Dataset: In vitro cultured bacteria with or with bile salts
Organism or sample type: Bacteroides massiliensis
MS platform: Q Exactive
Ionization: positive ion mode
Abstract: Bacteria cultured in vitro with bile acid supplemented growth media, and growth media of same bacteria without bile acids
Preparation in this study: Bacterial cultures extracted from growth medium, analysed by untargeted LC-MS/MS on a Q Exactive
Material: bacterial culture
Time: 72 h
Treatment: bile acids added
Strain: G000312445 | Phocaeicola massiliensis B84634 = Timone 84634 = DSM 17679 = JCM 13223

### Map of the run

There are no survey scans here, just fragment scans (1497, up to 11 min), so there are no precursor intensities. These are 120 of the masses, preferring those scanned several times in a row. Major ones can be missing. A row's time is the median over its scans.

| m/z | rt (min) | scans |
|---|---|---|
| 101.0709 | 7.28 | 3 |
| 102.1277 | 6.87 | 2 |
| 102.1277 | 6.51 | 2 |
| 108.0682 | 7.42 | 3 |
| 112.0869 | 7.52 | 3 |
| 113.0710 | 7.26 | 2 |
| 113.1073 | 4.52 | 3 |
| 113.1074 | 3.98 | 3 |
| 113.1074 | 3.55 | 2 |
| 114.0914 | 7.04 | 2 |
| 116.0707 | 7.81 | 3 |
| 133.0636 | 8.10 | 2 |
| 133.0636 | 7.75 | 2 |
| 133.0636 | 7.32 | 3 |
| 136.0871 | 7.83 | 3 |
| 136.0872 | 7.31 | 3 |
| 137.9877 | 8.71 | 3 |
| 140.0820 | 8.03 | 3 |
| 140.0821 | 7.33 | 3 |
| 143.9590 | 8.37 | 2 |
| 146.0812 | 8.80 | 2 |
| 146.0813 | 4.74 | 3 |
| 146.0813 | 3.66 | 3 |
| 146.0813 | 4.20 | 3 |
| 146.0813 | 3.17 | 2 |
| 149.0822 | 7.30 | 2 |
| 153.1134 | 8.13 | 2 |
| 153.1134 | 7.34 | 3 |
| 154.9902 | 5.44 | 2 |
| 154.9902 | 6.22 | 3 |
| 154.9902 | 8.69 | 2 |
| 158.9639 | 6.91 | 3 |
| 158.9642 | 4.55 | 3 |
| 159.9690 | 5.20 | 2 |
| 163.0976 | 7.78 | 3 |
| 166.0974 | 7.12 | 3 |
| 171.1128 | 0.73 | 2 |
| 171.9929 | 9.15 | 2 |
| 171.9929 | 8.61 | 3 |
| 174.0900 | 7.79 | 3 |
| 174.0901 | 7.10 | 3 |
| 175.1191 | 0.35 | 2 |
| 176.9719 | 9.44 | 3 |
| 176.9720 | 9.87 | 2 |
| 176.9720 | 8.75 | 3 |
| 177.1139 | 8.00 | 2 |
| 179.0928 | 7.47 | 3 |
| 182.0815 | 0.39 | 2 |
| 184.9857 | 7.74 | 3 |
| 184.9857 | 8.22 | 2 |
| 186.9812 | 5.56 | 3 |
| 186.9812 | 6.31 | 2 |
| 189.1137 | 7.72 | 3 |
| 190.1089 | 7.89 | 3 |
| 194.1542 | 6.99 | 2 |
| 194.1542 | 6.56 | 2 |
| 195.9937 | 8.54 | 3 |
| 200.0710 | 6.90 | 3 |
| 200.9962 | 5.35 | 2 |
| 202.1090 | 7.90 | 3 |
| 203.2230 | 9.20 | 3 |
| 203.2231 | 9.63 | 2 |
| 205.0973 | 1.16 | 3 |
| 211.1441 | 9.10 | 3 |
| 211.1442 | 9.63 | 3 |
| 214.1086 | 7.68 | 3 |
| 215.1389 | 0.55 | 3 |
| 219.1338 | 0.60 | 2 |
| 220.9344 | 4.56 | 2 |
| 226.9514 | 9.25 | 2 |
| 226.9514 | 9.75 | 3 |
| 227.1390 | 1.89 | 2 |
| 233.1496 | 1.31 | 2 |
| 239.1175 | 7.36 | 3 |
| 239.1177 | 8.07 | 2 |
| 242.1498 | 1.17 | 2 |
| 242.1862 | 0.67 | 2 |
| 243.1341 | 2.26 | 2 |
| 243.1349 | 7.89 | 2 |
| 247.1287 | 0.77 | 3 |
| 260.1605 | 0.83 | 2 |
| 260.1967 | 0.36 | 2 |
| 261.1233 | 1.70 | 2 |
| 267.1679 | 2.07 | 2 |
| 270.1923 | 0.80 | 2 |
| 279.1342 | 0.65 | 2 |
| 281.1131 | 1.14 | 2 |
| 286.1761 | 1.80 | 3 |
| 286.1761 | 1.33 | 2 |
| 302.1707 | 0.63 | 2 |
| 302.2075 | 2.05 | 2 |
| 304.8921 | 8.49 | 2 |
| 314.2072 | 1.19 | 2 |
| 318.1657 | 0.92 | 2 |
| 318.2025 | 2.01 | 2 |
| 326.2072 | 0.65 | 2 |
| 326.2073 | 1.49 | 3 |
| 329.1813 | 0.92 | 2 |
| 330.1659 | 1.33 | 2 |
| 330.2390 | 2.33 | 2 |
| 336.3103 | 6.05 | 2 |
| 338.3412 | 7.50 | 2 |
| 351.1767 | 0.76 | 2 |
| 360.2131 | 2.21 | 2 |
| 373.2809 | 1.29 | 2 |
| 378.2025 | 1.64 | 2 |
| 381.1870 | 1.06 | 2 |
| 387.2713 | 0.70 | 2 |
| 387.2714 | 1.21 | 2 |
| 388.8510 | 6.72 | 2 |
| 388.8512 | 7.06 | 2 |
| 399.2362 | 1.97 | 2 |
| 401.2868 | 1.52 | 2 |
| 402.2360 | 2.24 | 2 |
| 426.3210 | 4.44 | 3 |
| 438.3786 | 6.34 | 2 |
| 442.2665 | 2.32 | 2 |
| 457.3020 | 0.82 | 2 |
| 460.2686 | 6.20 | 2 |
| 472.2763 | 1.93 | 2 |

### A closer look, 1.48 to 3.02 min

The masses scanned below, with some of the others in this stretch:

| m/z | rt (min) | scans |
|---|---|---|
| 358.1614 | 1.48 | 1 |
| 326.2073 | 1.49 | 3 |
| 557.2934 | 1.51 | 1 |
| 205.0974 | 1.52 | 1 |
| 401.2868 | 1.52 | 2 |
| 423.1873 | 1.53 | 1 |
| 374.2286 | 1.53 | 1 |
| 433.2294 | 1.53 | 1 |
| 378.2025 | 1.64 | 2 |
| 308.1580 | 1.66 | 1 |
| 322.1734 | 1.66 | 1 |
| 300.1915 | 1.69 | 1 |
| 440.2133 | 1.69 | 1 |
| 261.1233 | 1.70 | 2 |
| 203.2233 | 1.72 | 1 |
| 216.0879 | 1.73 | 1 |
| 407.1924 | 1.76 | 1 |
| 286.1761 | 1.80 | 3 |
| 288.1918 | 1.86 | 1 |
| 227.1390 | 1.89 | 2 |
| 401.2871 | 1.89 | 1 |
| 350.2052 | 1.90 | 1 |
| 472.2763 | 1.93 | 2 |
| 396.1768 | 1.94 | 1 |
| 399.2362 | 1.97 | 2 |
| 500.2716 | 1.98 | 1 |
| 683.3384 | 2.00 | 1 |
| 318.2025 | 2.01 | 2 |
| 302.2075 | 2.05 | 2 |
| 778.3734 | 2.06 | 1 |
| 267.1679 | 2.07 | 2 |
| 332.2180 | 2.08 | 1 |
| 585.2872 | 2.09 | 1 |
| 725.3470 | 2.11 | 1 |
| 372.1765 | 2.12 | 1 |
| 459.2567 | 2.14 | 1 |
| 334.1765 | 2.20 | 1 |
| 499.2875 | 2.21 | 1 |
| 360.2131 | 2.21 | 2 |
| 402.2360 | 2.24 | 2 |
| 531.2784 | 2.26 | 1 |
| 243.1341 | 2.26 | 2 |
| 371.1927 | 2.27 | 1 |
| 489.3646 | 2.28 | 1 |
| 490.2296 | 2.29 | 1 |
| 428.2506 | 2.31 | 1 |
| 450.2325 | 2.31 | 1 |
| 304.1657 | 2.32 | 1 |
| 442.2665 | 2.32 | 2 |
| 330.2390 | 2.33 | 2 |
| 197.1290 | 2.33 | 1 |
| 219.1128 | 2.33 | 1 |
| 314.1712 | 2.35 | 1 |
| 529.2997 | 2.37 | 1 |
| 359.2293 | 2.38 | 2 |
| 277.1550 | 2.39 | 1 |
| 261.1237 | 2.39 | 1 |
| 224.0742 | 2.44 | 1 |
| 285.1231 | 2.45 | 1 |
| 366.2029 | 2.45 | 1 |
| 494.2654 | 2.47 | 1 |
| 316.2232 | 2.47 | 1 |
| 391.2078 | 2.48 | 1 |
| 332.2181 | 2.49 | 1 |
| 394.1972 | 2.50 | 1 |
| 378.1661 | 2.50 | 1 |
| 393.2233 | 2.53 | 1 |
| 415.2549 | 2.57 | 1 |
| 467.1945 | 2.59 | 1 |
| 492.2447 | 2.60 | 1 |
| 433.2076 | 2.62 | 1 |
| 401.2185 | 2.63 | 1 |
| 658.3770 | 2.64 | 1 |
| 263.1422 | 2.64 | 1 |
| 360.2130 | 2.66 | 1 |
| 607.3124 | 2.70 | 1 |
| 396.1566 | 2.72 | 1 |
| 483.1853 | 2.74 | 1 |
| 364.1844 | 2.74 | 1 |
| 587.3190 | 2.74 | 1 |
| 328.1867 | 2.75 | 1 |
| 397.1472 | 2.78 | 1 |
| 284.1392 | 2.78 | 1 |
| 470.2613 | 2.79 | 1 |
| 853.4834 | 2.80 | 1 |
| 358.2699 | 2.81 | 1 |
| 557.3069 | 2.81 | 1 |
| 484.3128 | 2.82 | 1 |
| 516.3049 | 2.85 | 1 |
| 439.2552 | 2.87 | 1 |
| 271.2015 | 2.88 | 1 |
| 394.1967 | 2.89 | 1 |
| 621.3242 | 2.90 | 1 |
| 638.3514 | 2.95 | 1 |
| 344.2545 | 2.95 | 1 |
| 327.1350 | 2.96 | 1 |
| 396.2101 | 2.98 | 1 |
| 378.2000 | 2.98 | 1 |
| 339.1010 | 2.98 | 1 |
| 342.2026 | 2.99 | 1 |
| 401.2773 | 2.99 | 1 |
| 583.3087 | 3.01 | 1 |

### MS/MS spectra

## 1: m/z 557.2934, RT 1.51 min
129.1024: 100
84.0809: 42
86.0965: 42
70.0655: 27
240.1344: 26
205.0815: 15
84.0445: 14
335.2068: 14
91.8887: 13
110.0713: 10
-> Ion formula C24H41N6O9+; adduct and structure open. Likely class: Polypeptides.
Peak assignments:
- 240.1344: C11H18N3O3+
- 205.0815: C7H13N2O5+
- 129.1024: C6H13N2O+
- 110.0713: C5H8N3+
- 86.0965: C5H12N+
- 84.0809: C5H10N+
- 84.0445: C4H6NO+
- 70.0655: C4H8N+

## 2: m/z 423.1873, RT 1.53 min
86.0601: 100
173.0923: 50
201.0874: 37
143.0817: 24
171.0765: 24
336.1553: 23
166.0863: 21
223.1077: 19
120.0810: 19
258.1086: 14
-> Ion C19H27N4O7+, likely [M+H]+ of C19H26N4O7; structure open.
Structure candidates for C19H26N4O7 [M+H]+, most likely first:
- NC(CO)C(=O)N1CC(O)CC1C(=O)NCC(=O)NC(Cc1ccccc1)C(=O)O (in silico) 0.15
- none of these 0.85
Peak assignments:
- 336.1553: C16H22N3O5+
- 258.1086: C10H16N3O5+
- 223.1077: C11H15N2O3+
- 201.0874: C8H13N2O4+
- 173.0923: C7H13N2O3+
- 171.0765: C7H11N2O3+
- 166.0863: C9H12NO2+
- 143.0817: C6H11N2O2+
- 120.0810: C8H10N+
- 86.0601: C4H8NO+

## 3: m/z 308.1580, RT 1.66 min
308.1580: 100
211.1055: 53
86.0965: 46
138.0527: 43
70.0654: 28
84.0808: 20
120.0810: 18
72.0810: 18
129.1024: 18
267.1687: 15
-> Ion C13H23N3NaO4+, likely [M+Na]+ of C13H23N3O4; structure open.
Peak assignments:
- 308.1580: C13H23N3NaO4+ precursor
- 211.1055: C8H16N2NaO3+
- 138.0527: C5H9NNaO2+
- 129.1024: C6H13N2O+
- 120.0810: C8H10N+
- 86.0965: C5H12N+
- 84.0808: C5H10N+
- 72.0810: C4H10N+
- 70.0654: C4H8N+

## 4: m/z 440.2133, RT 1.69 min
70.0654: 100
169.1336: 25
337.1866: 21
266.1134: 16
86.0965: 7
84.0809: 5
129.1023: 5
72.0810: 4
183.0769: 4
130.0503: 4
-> Ion C19H30N5O7+, likely [M+H]+ of C19H29N5O7; structure open.
Structure candidates for C19H29N5O7 [M+H]+, most likely first:
- CC(C)C(NC(=O)C1CCCN1C(=O)CNC(=O)C1CCC(=O)N1)C(=O)NCC(=O)O (in silico) 0.22
- none of these 0.78
Peak assignments:
- 337.1866: C16H25N4O4+
- 266.1134: C12H16N3O4+
- 183.0769: C8H11N2O3+
- 169.1336: C9H17N2O+
- 129.1023: C6H13N2O+
- 86.0965: C5H12N+
- 84.0809: C5H10N+
- 72.0810: C4H10N+
- 70.0654: C4H8N+

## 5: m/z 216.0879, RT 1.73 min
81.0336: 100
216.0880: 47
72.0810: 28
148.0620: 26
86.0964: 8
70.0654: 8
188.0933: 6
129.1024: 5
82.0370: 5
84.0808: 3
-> Level 3: C10H9N5O | [M+H]+ | kinetin or isomer | c1coc(CNc2[nH]cnc3ncnc2-3)c1.
Peak assignments:
- 216.0880: C10H10N5O+ precursor
- 188.0933: C9H10N5+
- 148.0620: C6H6N5+
- 81.0336: C5H5O+

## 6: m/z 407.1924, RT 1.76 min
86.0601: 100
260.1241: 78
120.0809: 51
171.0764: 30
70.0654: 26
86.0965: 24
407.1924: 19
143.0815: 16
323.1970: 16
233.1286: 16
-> Ion C19H27N4O6+, likely [M+H]+ of C19H26N4O6; structure open. Likely class: Carboxylic acids and derivatives.
Peak assignments:
- 407.1924: C19H27N4O6+ precursor
- 323.1970: C17H27N2O4+
- 260.1241: C10H18N3O5+
- 233.1286: C13H17N2O2+
- 171.0764: C7H11N2O3+
- 143.0815: C6H11N2O2+
- 120.0809: C8H10N+
- 86.0965: C5H12N+
- 86.0601: C4H8NO+
- 70.0654: C4H8N+

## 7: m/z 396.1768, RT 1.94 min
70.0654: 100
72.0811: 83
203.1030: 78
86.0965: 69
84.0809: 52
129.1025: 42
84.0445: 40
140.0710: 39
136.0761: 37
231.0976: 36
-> Ion C18H26N3O7+, likely [M+H]+ of C18H25N3O7; structure open.
Structure candidates for C18H25N3O7 [M+H]+, most likely first:
- Thr-Glu-Phe, CC(O)C(N)C(=O)NC(CCC(=O)O)C(=O)NC(Cc1ccccc1)C(=O)O 0.28
- Glu-Thr-Phe, CC(O)C(NC(=O)C(N)CCC(=O)O)C(=O)NC(Cc1ccccc1)C(=O)O 0.04
- none of these 0.68
Peak assignments:
- 231.0976: C9H15N2O5+
- 203.1030: C8H15N2O4+
- 140.0710: C7H10NO2+
- 136.0761: C8H10NO+
- 129.1025: C6H13N2O+
- 86.0965: C5H12N+
- 84.0809: C5H10N+
- 84.0445: C4H6NO+
- 72.0811: C4H10N+
- 70.0654: C4H8N+

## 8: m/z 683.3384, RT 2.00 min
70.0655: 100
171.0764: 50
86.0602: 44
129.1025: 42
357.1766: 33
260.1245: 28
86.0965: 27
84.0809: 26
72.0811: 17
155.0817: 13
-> Fragments with one fitting formula: 171.0764 C7H11N2O3+, 155.0817 C7H11N2O2+, 129.1025 C6H13N2O+, 86.0965 C5H12N+, 86.0602 C4H8NO+, 84.0809 C5H10N+, 72.0811 C4H10N+, 70.0655 C4H8N+. Often a marker: 86.0965 (leucine or isoleucine immonium), 84.0809 (lysine or pipecolate immonium), 70.0655 (proline immonium); isomers are possible.

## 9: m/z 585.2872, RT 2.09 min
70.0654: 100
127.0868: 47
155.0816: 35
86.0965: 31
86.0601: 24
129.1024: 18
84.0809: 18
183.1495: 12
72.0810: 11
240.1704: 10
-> Ion C25H41N6O10+, likely [M+H]+ of C25H40N6O10; structure open. Likely class: Polypeptides.
Peak assignments:
- 240.1704: C12H22N3O2+
- 183.1495: C10H19N2O+
- 155.0816: C7H11N2O2+
- 129.1024: C6H13N2O+
- 127.0868: C6H11N2O+
- 86.0965: C5H12N+
- 86.0601: C4H8NO+
- 84.0809: C5H10N+
- 72.0810: C4H10N+
- 70.0654: C4H8N+

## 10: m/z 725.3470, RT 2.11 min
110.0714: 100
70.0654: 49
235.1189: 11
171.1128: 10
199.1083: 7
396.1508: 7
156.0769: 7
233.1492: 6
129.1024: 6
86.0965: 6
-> Fragments with one fitting formula: 171.1128 C8H15N2O2+, 156.0769 C6H10N3O2+, 129.1024 C6H13N2O+, 110.0714 C5H8N3+, 86.0965 C5H12N+, 70.0654 C4H8N+. Often a marker: 110.0714 (histidine immonium), 70.0654 (proline immonium); isomers are possible.

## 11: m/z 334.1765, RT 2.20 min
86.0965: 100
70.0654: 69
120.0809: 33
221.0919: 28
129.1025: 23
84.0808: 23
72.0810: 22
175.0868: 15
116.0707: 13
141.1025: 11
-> Tentative composition C17H24N3O4+. This ion alone may not settle the call.
Peak assignments:
- 221.0919: C11H13N2O3+
- 175.0868: C10H11N2O+
- 141.1025: C7H13N2O+
- 129.1025: C6H13N2O+
- 120.0809: C8H10N+
- 116.0707: C5H10NO2+
- 86.0965: C5H12N+
- 84.0808: C5H10N+
- 72.0810: C4H10N+
- 70.0654: C4H8N+

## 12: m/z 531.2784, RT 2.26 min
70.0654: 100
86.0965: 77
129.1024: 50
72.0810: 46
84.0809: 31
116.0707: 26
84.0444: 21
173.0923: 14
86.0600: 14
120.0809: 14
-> Tentative formulas, best first: C25H40N4NaO7+ 0.11. Fragments with one fitting formula: 173.0923 C7H13N2O3+, 129.1024 C6H13N2O+, 120.0809 C8H10N+, 116.0707 C5H10NO2+, 86.0965 C5H12N+, 86.0600 C4H8NO+, 84.0809 C5H10N+, 84.0444 C4H6NO+, 72.0810 C4H10N+, 70.0654 C4H8N+. Often a marker: 86.0965 (leucine or isoleucine immonium), 84.0809 (lysine or pipecolate immonium), 84.0444 (glutamate or glutamine fragment); isomers are possible.

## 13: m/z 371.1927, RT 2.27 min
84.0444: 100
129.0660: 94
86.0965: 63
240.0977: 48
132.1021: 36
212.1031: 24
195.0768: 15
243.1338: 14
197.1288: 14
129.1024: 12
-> Ion C16H27N4O6+, likely [M+H]+ of C16H26N4O6; structure open.
Structure candidates for C16H26N4O6 [M+H]+, most likely first:
- CC(C)CC(NC(=O)C(CCC(N)=O)NC(=O)C1CCC(=O)N1)C(=O)O (in silico) 0.09
- CCC(C)C(NC(=O)C(CCC(N)=O)NC(=O)C1CCC(=O)N1)C(=O)O (in silico) 0.03
- none of these 0.88
Peak assignments:
- 243.1338: C11H19N2O4+
- 240.0977: C10H14N3O4+
- 212.1031: C9H14N3O3+
- 197.1288: C10H17N2O2+
- 195.0768: C9H11N2O3+
- 132.1021: C6H14NO2+
- 129.1024: C6H13N2O+
- 129.0660: C5H9N2O2+
- 86.0965: C5H12N+
- 84.0444: C4H6NO+

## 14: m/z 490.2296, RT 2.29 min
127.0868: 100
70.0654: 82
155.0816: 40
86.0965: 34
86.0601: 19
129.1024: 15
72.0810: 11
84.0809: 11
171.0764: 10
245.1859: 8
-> Ion C23H32N5O7+, likely [M+H]+ of C23H31N5O7; structure open. Likely class: Polypeptides.
Structure candidates for C23H31N5O7 [M+H]+, most likely first:
- NCC(=O)N1CCCC1C(=O)N1CC(O)CC1C(=O)NCC(=O)NC(Cc1ccccc1)C(=O)O (in silico) 0.21
- none of these 0.79
Peak assignments:
- 245.1859: C12H25N2O3+
- 171.0764: C7H11N2O3+
- 155.0816: C7H11N2O2+
- 129.1024: C6H13N2O+
- 127.0868: C6H11N2O+
- 86.0965: C5H12N+
- 86.0601: C4H8NO+
- 84.0809: C5H10N+
- 72.0810: C4H10N+
- 70.0654: C4H8N+

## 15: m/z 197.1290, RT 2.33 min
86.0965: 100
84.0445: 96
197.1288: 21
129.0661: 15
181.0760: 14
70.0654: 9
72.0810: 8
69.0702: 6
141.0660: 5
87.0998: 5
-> Ion formula C10H17N2O2+; adduct and structure open. Likely class: Carboxylic acids and derivatives. May be an in-source fragment.
Peak assignments:
- 197.1288: C10H17N2O2+ precursor
- 141.0660: C6H9N2O2+
- 129.0661: C5H9N2O2+
- 86.0965: C5H12N+
- 84.0445: C4H6NO+
- 72.0810: C4H10N+
- 70.0654: C4H8N+
- 69.0702: C5H9+

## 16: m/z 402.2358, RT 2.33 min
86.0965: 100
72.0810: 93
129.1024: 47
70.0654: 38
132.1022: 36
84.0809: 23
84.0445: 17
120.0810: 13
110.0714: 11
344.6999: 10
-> Ion C17H32N5O6+, likely [M+H]+ of C17H31N5O6; structure open. A better scan would help confirm this.
Peak assignments:
- 132.1022: C6H14NO2+
- 129.1024: C6H13N2O+
- 120.0810: C8H10N+
- 110.0714: C5H8N3+
- 86.0965: C5H12N+
- 84.0809: C5H10N+
- 84.0445: C4H6NO+
- 72.0810: C4H10N+
- 70.0654: C4H8N+

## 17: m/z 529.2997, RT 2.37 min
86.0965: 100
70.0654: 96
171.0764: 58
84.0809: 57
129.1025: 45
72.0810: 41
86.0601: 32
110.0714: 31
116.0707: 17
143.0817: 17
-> Fragments with one fitting formula: 171.0764 C7H11N2O3+, 143.0817 C6H11N2O2+, 129.1025 C6H13N2O+, 116.0707 C5H10NO2+, 110.0714 C5H8N3+, 86.0965 C5H12N+, 86.0601 C4H8NO+, 84.0809 C5H10N+, 72.0810 C4H10N+, 70.0654 C4H8N+. Often a marker: 110.0714 (histidine immonium), 86.0965 (leucine or isoleucine immonium), 84.0809 (lysine or pipecolate immonium); isomers are possible.

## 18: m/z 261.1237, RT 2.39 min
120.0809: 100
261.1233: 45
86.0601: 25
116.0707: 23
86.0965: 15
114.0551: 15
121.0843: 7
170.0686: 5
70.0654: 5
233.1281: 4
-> [M+H]+ of C14H16N2O3. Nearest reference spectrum cyclo(Phe-4-Hyp), O=C1NC(Cc2ccccc2)C(=O)N2CC(O)CC12; the fit is partial, so an isomer is as likely. The spectrum does not separate it from cyclo(-L-Phe-D-6-Hyp) (O=C1C(Cc2ccccc2)NC(=O)C2(O)CCCN12). Compound class: Organic acids and derivatives / Carboxylic acids and derivatives.
Peak assignments:
- 261.1233: C14H17N2O3+ precursor
- 233.1281: C13H17N2O2+
- 120.0809: C8H10N+
- 114.0551: C5H8NO2+

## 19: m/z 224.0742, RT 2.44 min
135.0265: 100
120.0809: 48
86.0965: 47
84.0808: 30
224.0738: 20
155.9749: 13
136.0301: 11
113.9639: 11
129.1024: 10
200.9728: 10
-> Ion C11H14NO2S+, likely [M+H]+ of C11H13NO2S; structure open. Likely class: Carboxylic acids and derivatives.
Structure candidates for C11H13NO2S [M+H]+, most likely first:
- 2-(4-methylphenyl)-1,3-thiazolidine-4-carboxylic acid, Cc1ccc(C2NC(C(=O)O)CS2)cc1 0.21
- 2-benzyl-1,3-thiazolidine-4-carboxylic acid, O=C(O)C1CSC(Cc2ccccc2)N1 0.14
- none of these 0.65
Peak assignments:
- 224.0738: C11H14NO2S+ precursor
- 135.0265: C8H7S+
- 120.0809: C8H10N+
- 113.9639: C3NO2S+
- 84.0808: C5H10N+

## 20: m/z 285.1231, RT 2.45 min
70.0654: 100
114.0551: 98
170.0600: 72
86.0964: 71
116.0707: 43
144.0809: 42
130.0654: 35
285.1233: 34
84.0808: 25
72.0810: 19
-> Ion formula C16H17N2O3+; adduct and structure open.
Peak assignments:
- 285.1233: C16H17N2O3+ precursor
- 170.0600: C11H8NO+
- 144.0809: C10H10N+
- 130.0654: C9H8N+
- 116.0707: C5H10NO2+
- 114.0551: C5H8NO2+
- 84.0808: C5H10N+
- 72.0810: C4H10N+
- 70.0654: C4H8N+

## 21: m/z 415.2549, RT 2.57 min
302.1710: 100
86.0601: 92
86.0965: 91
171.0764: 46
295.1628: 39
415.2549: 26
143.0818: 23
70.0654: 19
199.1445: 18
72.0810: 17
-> Ion C19H35N4O6+, likely [M+H]+ of C19H34N4O6; structure open. Likely class: Carboxylic acids and derivatives.
Peak assignments:
- 415.2549: C19H35N4O6+ precursor
- 302.1710: C13H24N3O5+
- 199.1445: C10H19N2O2+
- 171.0764: C7H11N2O3+
- 143.0818: C6H11N2O2+
- 86.0965: C5H12N+
- 86.0601: C4H8NO+
- 72.0810: C4H10N+
- 70.0654: C4H8N+

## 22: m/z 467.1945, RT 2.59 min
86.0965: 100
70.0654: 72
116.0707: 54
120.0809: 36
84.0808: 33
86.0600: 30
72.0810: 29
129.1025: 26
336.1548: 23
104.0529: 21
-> Fragments with one fitting formula: 129.1025 C6H13N2O+, 120.0809 C8H10N+, 116.0707 C5H10NO2+, 86.0965 C5H12N+, 86.0600 C4H8NO+, 84.0808 C5H10N+, 72.0810 C4H10N+, 70.0654 C4H8N+. Often a marker: 120.0809 (phenylalanine immonium), 86.0965 (leucine or isoleucine immonium), 84.0808 (lysine or pipecolate immonium); isomers are possible.

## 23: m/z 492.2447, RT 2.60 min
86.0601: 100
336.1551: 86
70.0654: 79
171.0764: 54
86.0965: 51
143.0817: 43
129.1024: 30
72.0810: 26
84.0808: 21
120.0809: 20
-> Ion C23H34N5O7+, likely [M+H]+ of C23H33N5O7; structure open. Likely class: Carboxylic acids and derivatives.
Structure candidates for C23H33N5O7 [M+H]+, most likely first:
- CC(C)C(NC(=O)CN)C(=O)N1CC(O)CC1C(=O)NCC(=O)NC(Cc1ccccc1)C(=O)O (in silico) 0.19
- none of these 0.81
Peak assignments:
- 336.1551: C16H22N3O5+
- 171.0764: C7H11N2O3+
- 143.0817: C6H11N2O2+
- 129.1024: C6H13N2O+
- 120.0809: C8H10N+
- 86.0965: C5H12N+
- 86.0601: C4H8NO+
- 84.0808: C5H10N+
- 72.0810: C4H10N+
- 70.0654: C4H8N+

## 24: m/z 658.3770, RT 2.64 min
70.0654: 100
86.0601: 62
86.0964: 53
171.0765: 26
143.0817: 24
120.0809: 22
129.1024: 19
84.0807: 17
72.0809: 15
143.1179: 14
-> Fragments with one fitting formula: 171.0765 C7H11N2O3+, 143.1179 C7H15N2O+, 143.0817 C6H11N2O2+, 129.1024 C6H13N2O+, 120.0809 C8H10N+, 86.0964 C5H12N+, 86.0601 C4H8NO+, 84.0807 C5H10N+, 72.0809 C4H10N+, 70.0654 C4H8N+. Often a marker: 120.0809 (phenylalanine immonium), 86.0964 (leucine or isoleucine immonium), 84.0807 (lysine or pipecolate immonium); isomers are possible.

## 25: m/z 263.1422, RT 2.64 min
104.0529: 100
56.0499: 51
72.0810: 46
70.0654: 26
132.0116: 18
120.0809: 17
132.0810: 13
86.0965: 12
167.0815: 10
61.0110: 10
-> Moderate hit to Met-Leu, CSCCC(N)C(=O)NC(CC(C)C)C(=O)O; C11H22N2O3S as [M+H]+. The formula is firmer than the structure. Belongs to Carboxylic acids and derivatives.
Peak assignments:
- 120.0809: C8H10N+
- 104.0529: C4H10NS+
- 86.0965: C5H12N+
- 70.0654: C4H8N+
- 61.0110: C2H5S+
- 56.0499: C3H6N+

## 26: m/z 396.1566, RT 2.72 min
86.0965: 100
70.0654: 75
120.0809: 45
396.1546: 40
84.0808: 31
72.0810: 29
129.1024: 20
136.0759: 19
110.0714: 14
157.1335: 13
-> Ion formula C16H27N3NaO5S+; adduct and structure open. This ion alone may not settle the call.
Peak assignments:
- 396.1546: C16H27N3NaO5S+ precursor
- 157.1335: C8H17N2O+
- 136.0759: C8H10NO+
- 129.1024: C6H13N2O+
- 120.0809: C8H10N+
- 110.0714: C5H8N3+
- 86.0965: C5H12N+
- 84.0808: C5H10N+
- 72.0810: C4H10N+
- 70.0654: C4H8N+

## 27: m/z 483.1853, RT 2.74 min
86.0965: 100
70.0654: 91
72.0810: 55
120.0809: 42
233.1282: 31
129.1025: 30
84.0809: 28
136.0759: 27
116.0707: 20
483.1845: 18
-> Ion C22H28N4NaO7+, likely [M+Na]+ of C22H28N4O7; structure open. This ion alone may not settle the call.
Peak assignments:
- 483.1845: C22H28N4NaO7+ precursor
- 233.1282: C13H17N2O2+
- 136.0759: C8H10NO+
- 129.1025: C6H13N2O+
- 120.0809: C8H10N+
- 116.0707: C5H10NO2+
- 86.0965: C5H12N+
- 84.0809: C5H10N+
- 72.0810: C4H10N+
- 70.0654: C4H8N+

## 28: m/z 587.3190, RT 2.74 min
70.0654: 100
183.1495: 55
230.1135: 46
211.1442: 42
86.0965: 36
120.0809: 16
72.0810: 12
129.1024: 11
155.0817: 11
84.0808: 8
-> Ion C29H43N6O7+, likely [M+H]+ of C29H42N6O7; structure open. A better scan would help confirm this.
Peak assignments:
- 230.1135: C9H16N3O4+
- 211.1442: C11H19N2O2+
- 183.1495: C10H19N2O+
- 155.0817: C7H11N2O2+
- 129.1024: C6H13N2O+
- 120.0809: C8H10N+
- 86.0965: C5H12N+
- 84.0808: C5H10N+
- 72.0810: C4H10N+
- 70.0654: C4H8N+

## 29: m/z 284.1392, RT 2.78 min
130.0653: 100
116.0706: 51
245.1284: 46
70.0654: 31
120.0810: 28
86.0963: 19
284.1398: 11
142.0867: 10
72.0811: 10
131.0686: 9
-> Likely cyclo(L-Trp-L-Pro), O=C1NC(Cc2c[nH]c3ccccc23)C(=O)N2CCCC12 or a close isomer (C16H17N3O2, [M+H]+). Likely class: Carboxylic acids and derivatives.
Peak assignments:
- 284.1398: C16H18N3O2+ precursor
- 245.1284: C14H17N2O2+
- 142.0867: C7H12NO2+
- 130.0653: C9H8N+
- 120.0810: C8H10N+
- 116.0706: C5H10NO2+
- 86.0963: C5H12N+
- 72.0811: C4H10N+
- 70.0654: C4H8N+

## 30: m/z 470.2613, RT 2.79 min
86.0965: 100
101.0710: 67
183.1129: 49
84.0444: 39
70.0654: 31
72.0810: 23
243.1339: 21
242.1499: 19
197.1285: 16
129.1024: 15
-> Ion C21H36N5O7+, likely [M+H]+ of C21H35N5O7; structure open. Likely class: Polypeptides.
Peak assignments:
- 243.1339: C11H19N2O4+
- 242.1499: C11H20N3O3+
- 197.1285: C10H17N2O2+
- 183.1129: C9H15N2O2+
- 129.1024: C6H13N2O+
- 101.0710: C4H9N2O+
- 86.0965: C5H12N+
- 84.0444: C4H6NO+
- 72.0810: C4H10N+
- 70.0654: C4H8N+

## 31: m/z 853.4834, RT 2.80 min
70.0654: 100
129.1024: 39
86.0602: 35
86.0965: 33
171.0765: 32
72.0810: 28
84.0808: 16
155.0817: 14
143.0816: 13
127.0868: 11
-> Fragments with one fitting formula: 171.0765 C7H11N2O3+, 155.0817 C7H11N2O2+, 143.0816 C6H11N2O2+, 129.1024 C6H13N2O+, 127.0868 C6H11N2O+, 86.0965 C5H12N+, 86.0602 C4H8NO+, 84.0808 C5H10N+, 72.0810 C4H10N+, 70.0654 C4H8N+. Often a marker: 86.0965 (leucine or isoleucine immonium), 84.0808 (lysine or pipecolate immonium), 70.0654 (proline immonium); isomers are possible.

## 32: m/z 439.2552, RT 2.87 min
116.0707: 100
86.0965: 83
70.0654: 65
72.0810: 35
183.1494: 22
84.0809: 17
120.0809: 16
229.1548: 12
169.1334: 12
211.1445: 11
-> Ion C21H35N4O6+, likely [M+H]+ of C21H34N4O6; structure open.
Peak assignments:
- 229.1548: C11H21N2O3+
- 211.1445: C11H19N2O2+
- 183.1494: C10H19N2O+
- 169.1334: C9H17N2O+
- 120.0809: C8H10N+
- 116.0707: C5H10NO2+
- 86.0965: C5H12N+
- 84.0809: C5H10N+
- 72.0810: C4H10N+
- 70.0654: C4H8N+

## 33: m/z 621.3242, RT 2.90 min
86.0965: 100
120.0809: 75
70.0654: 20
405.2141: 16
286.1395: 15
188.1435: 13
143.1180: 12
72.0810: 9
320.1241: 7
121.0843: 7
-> Ion C29H45N6O9+, likely [M+H]+ of C29H44N6O9; structure open.
Peak assignments:
- 405.2141: C20H29N4O5+
- 320.1241: C15H18N3O5+
- 286.1395: C12H20N3O5+
- 188.1435: C13H18N+
- 143.1180: C7H15N2O+
- 120.0809: C8H10N+
- 86.0965: C5H12N+
- 72.0810: C4H10N+
- 70.0654: C4H8N+

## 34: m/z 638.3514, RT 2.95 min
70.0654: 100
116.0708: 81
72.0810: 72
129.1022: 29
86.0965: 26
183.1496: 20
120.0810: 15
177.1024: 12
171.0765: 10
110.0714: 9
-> Elutes with scan 33, and together they fit one molecule, C29H44N6O9, as [M+H]+ there and [M+NH4]+ here. So this ion is probably C29H48N7O9+.
Peak assignments:
- 183.1496: C10H19N2O+
- 177.1024: C10H13N2O+
- 171.0765: C7H11N2O3+
- 129.1022: C6H13N2O+
- 120.0810: C8H10N+
- 116.0708: C5H10NO2+
- 110.0714: C5H8N3+
- 86.0965: C5H12N+
- 72.0810: C4H10N+
- 70.0654: C4H8N+

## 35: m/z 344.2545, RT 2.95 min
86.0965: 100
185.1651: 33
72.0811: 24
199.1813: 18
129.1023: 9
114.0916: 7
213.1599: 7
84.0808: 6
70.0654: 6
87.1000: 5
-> Ion C17H34N3O4+, likely [M+H]+ of C17H33N3O4; structure open. Likely class: Polypeptides.
Peak assignments:
- 213.1599: C11H21N2O2+
- 199.1813: C11H23N2O+
- 185.1651: C10H21N2O+
- 129.1023: C6H13N2O+
- 114.0916: C6H12NO+
- 86.0965: C5H12N+
- 84.0808: C5H10N+
- 72.0811: C4H10N+
- 70.0654: C4H8N+

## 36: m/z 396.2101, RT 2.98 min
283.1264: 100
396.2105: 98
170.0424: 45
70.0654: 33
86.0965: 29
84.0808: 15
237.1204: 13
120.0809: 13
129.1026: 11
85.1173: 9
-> Tentative composition C17H31N3NaO6+. This ion alone may not settle the call.
Peak assignments:
- 396.2105: C17H31N3NaO6+ precursor
- 283.1264: C11H20N2NaO5+
- 237.1204: C10H18N2NaO3+
- 170.0424: C5H9NNaO4+
- 129.1026: C6H13N2O+
- 120.0809: C8H10N+
- 86.0965: C5H12N+
- 84.0808: C5H10N+
- 70.0654: C4H8N+

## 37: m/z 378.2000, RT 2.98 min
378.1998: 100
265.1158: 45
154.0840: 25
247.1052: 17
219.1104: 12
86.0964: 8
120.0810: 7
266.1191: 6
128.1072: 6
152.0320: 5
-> Ion C17H29N3NaO5+, likely [M+Na]+ of C17H29N3O5; structure open.
Structure candidates for C17H29N3O5 [M+Na]+, most likely first:
- CC(C)CC(NC(=O)C(CC(C)C)NC(=O)C1CCC(=O)N1)C(=O)O (in silico) 0.05
- CCC(C)C(NC(=O)C1CCC(=O)N1)C(=O)NC(CC(C)C)C(=O)O (in silico) 0.04
- CCC(C)C(NC(=O)C(NC(=O)C1CCC(=O)N1)C(C)CC)C(=O)O (in silico) 0.03
- CCC(C)C(NC(=O)C(CC(C)C)NC(=O)C1CCC(=O)N1)C(=O)O (in silico) 0.03
- none of these 0.85
Peak assignments:
- 378.1998: C17H29N3NaO5+ precursor
- 265.1158: C11H18N2NaO4+
- 247.1052: C11H16N2NaO3+
- 219.1104: C10H16N2NaO2+
- 154.0840: C6H13NNaO2+
- 152.0320: C5H7NNaO3+
- 128.1072: C7H14NO+
- 120.0810: C8H10N+
- 86.0964: C5H12N+

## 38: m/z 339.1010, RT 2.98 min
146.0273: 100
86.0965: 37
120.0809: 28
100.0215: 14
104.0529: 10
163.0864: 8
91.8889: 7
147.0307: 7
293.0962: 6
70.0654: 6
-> Ion C15H19N2O5S+, likely [M+H]+ of C15H18N2O5S; structure open. Likely class: Carboxylic acids and derivatives.
Structure candidates for C15H18N2O5S [M+H]+, most likely first:
- CC1(C(=O)NC(Cc2ccccc2)C(=O)O)NC(C(=O)O)CS1 (in silico) 0.19
- O=C(O)C(Cc1ccccc1)NC(=O)C1CSCC(C(=O)O)N1 (in silico) 0.03
- none of these 0.78
Peak assignments:
- 293.0962: C14H17N2O3S+
- 163.0864: C9H11N2O+
- 146.0273: C5H8NO2S+
- 120.0809: C8H10N+
- 104.0529: C4H10NS+
- 100.0215: C4H6NS+
- 86.0965: C5H12N+
- 70.0654: C4H8N+

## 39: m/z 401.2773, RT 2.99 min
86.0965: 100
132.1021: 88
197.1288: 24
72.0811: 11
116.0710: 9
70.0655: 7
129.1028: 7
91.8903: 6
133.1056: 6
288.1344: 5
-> Fragments with one fitting formula: 132.1021 C6H14NO2+, 129.1028 C6H13N2O+, 116.0710 C5H10NO2+, 86.0965 C5H12N+, 72.0811 C4H10N+, 70.0655 C4H8N+. Often a marker: 86.0965 (leucine or isoleucine immonium); isomers are possible.

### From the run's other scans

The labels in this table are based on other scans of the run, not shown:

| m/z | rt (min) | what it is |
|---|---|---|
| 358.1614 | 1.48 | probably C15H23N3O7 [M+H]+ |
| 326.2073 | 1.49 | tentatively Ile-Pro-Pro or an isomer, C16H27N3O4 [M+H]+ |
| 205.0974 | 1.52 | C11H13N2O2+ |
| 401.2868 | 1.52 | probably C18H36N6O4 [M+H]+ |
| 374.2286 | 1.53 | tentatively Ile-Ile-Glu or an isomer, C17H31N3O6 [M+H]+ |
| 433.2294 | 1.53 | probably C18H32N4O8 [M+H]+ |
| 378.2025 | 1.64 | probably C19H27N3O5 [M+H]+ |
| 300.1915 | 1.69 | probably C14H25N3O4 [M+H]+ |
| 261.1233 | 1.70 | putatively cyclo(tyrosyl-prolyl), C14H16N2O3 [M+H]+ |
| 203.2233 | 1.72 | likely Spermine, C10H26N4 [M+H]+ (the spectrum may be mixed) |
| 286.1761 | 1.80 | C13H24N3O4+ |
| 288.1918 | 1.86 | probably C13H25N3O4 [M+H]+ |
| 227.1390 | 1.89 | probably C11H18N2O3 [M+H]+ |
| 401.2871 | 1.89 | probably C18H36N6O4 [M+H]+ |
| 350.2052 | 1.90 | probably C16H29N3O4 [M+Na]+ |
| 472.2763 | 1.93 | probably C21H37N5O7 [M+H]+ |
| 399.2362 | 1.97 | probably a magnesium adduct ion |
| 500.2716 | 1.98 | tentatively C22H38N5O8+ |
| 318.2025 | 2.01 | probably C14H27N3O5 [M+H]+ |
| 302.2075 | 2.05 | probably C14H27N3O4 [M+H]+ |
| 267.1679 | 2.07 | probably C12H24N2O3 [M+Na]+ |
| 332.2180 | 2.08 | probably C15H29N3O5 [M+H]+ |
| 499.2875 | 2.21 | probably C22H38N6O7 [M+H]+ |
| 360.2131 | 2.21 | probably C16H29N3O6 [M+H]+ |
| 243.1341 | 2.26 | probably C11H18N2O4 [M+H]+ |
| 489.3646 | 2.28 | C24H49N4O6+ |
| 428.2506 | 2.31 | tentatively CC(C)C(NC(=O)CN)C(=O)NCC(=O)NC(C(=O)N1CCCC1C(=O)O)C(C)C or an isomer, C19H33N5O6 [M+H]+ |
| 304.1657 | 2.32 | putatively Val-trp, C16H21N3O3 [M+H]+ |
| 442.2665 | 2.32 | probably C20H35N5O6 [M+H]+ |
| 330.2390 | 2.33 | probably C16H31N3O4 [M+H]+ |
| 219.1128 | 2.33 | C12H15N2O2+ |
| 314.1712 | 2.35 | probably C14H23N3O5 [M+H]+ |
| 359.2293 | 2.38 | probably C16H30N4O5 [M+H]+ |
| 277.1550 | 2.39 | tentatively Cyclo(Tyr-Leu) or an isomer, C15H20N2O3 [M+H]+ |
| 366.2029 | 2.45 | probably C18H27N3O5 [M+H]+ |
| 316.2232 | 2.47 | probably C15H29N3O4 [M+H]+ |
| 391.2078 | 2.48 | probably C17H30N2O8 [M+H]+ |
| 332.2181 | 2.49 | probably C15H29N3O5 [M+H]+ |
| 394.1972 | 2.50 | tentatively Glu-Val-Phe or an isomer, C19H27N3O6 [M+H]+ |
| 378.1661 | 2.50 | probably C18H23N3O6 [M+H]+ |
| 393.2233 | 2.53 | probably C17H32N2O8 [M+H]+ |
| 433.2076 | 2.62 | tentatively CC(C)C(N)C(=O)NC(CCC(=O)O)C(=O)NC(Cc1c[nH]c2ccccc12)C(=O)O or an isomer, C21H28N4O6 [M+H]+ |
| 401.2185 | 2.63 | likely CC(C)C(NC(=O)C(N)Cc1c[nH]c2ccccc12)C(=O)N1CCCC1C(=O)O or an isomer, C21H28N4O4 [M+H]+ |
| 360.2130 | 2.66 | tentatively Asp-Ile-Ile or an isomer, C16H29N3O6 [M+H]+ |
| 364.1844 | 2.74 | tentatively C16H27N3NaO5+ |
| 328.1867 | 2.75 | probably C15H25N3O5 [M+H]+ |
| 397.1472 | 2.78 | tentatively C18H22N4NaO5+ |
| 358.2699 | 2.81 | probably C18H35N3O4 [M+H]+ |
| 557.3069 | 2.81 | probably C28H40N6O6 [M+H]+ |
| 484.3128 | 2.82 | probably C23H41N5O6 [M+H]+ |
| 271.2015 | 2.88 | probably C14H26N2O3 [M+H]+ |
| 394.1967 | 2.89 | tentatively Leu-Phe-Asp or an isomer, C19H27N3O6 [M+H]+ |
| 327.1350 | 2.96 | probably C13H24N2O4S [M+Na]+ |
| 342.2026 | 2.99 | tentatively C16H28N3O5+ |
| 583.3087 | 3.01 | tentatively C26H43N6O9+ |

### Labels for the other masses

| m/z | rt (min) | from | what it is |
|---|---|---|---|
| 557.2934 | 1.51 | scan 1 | C24H41N6O9+ |
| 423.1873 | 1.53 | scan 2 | probably C19H26N4O7 [M+H]+ |
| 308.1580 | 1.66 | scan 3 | probably C13H23N3O4 [M+Na]+ |
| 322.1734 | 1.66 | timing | probably [M+Na]+ of the molecule that gives 300.1915 (C14H25N3O4) |
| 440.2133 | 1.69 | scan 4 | probably C19H29N5O7 [M+H]+ |
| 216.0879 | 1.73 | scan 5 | tentatively kinetin or an isomer, C10H9N5O [M+H]+ |
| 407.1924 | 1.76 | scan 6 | probably C19H26N4O6 [M+H]+ |
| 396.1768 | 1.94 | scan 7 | probably C18H25N3O7 [M+H]+ |
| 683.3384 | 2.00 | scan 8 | unknown |
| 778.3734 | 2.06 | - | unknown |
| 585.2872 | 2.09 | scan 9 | probably C25H40N6O10 [M+H]+ |
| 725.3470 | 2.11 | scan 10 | unknown |
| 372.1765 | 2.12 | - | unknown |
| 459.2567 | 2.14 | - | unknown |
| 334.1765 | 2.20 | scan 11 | tentatively C17H24N3O4+ |
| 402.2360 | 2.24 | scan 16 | probably C17H31N5O6 [M+H]+ |
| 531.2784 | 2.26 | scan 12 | unknown |
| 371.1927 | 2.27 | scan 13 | probably C16H26N4O6 [M+H]+ |
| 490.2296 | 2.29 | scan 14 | probably C23H31N5O7 [M+H]+ |
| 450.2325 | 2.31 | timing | probably [M+Na]+ of the molecule that gives 428.2506 (C19H33N5O6) |
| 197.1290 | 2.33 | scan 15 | C10H17N2O2+ |
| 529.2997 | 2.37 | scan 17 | unknown |
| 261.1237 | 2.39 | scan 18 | tentatively cyclo(Phe-4-Hyp) or an isomer, C14H16N2O3 [M+H]+ |
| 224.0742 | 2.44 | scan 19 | probably C11H13NO2S [M+H]+ |
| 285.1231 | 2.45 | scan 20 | C16H17N2O3+ |
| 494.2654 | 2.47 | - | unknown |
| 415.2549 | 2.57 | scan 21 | probably C19H34N4O6 [M+H]+ |
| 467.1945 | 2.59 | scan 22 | unknown |
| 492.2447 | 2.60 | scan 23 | probably C23H33N5O7 [M+H]+ |
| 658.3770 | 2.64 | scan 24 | unknown |
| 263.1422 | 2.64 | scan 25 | tentatively Met-Leu or an isomer, C11H22N2O3S [M+H]+ |
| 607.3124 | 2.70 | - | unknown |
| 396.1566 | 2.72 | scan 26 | probably C16H27N3NaO5S+ |
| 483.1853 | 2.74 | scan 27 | probably C22H28N4O7 [M+Na]+ |
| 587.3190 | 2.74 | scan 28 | probably C29H42N6O7 [M+H]+ |
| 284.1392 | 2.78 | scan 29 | likely cyclo(L-Trp-L-Pro) or an isomer, C16H17N3O2 [M+H]+ |
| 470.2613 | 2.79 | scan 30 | probably C21H35N5O7 [M+H]+ |
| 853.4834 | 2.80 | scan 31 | unknown |
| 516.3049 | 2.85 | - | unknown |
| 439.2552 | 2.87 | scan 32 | probably C21H34N4O6 [M+H]+ |
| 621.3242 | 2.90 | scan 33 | probably C29H44N6O9 [M+H]+ |
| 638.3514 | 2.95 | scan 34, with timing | probably [M+NH4]+ of the molecule that gives 621.3242 (C29H44N6O9) |
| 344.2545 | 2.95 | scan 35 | probably C17H33N3O4 [M+H]+ |
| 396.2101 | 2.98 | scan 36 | tentatively C17H31N3NaO6+ |
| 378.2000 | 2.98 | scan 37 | probably C17H29N3O5 [M+Na]+ |
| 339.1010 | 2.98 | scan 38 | probably C15H18N2O5S [M+H]+ |
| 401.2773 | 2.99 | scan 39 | unknown |

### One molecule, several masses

- At 1.69 min, 2 masses probably come from one molecule, C14H25N3O4: 300.1915 [M+H]+ and 322.1734 [M+Na]+.
- At 2.31 min, 2 masses probably come from one molecule, tentatively CC(C)C(NC(=O)CN)C(=O)NCC(=O)NC(C(=O)N1CCCC1C(=O)O)C(C)C or an isomer (C19H33N5O6): 428.2506 [M+H]+ and 450.2325 [M+Na]+.
- At 2.90 min, 2 masses probably come from one molecule, C29H44N6O9: 621.3242 [M+H]+ and 638.3514 [M+NH4]+.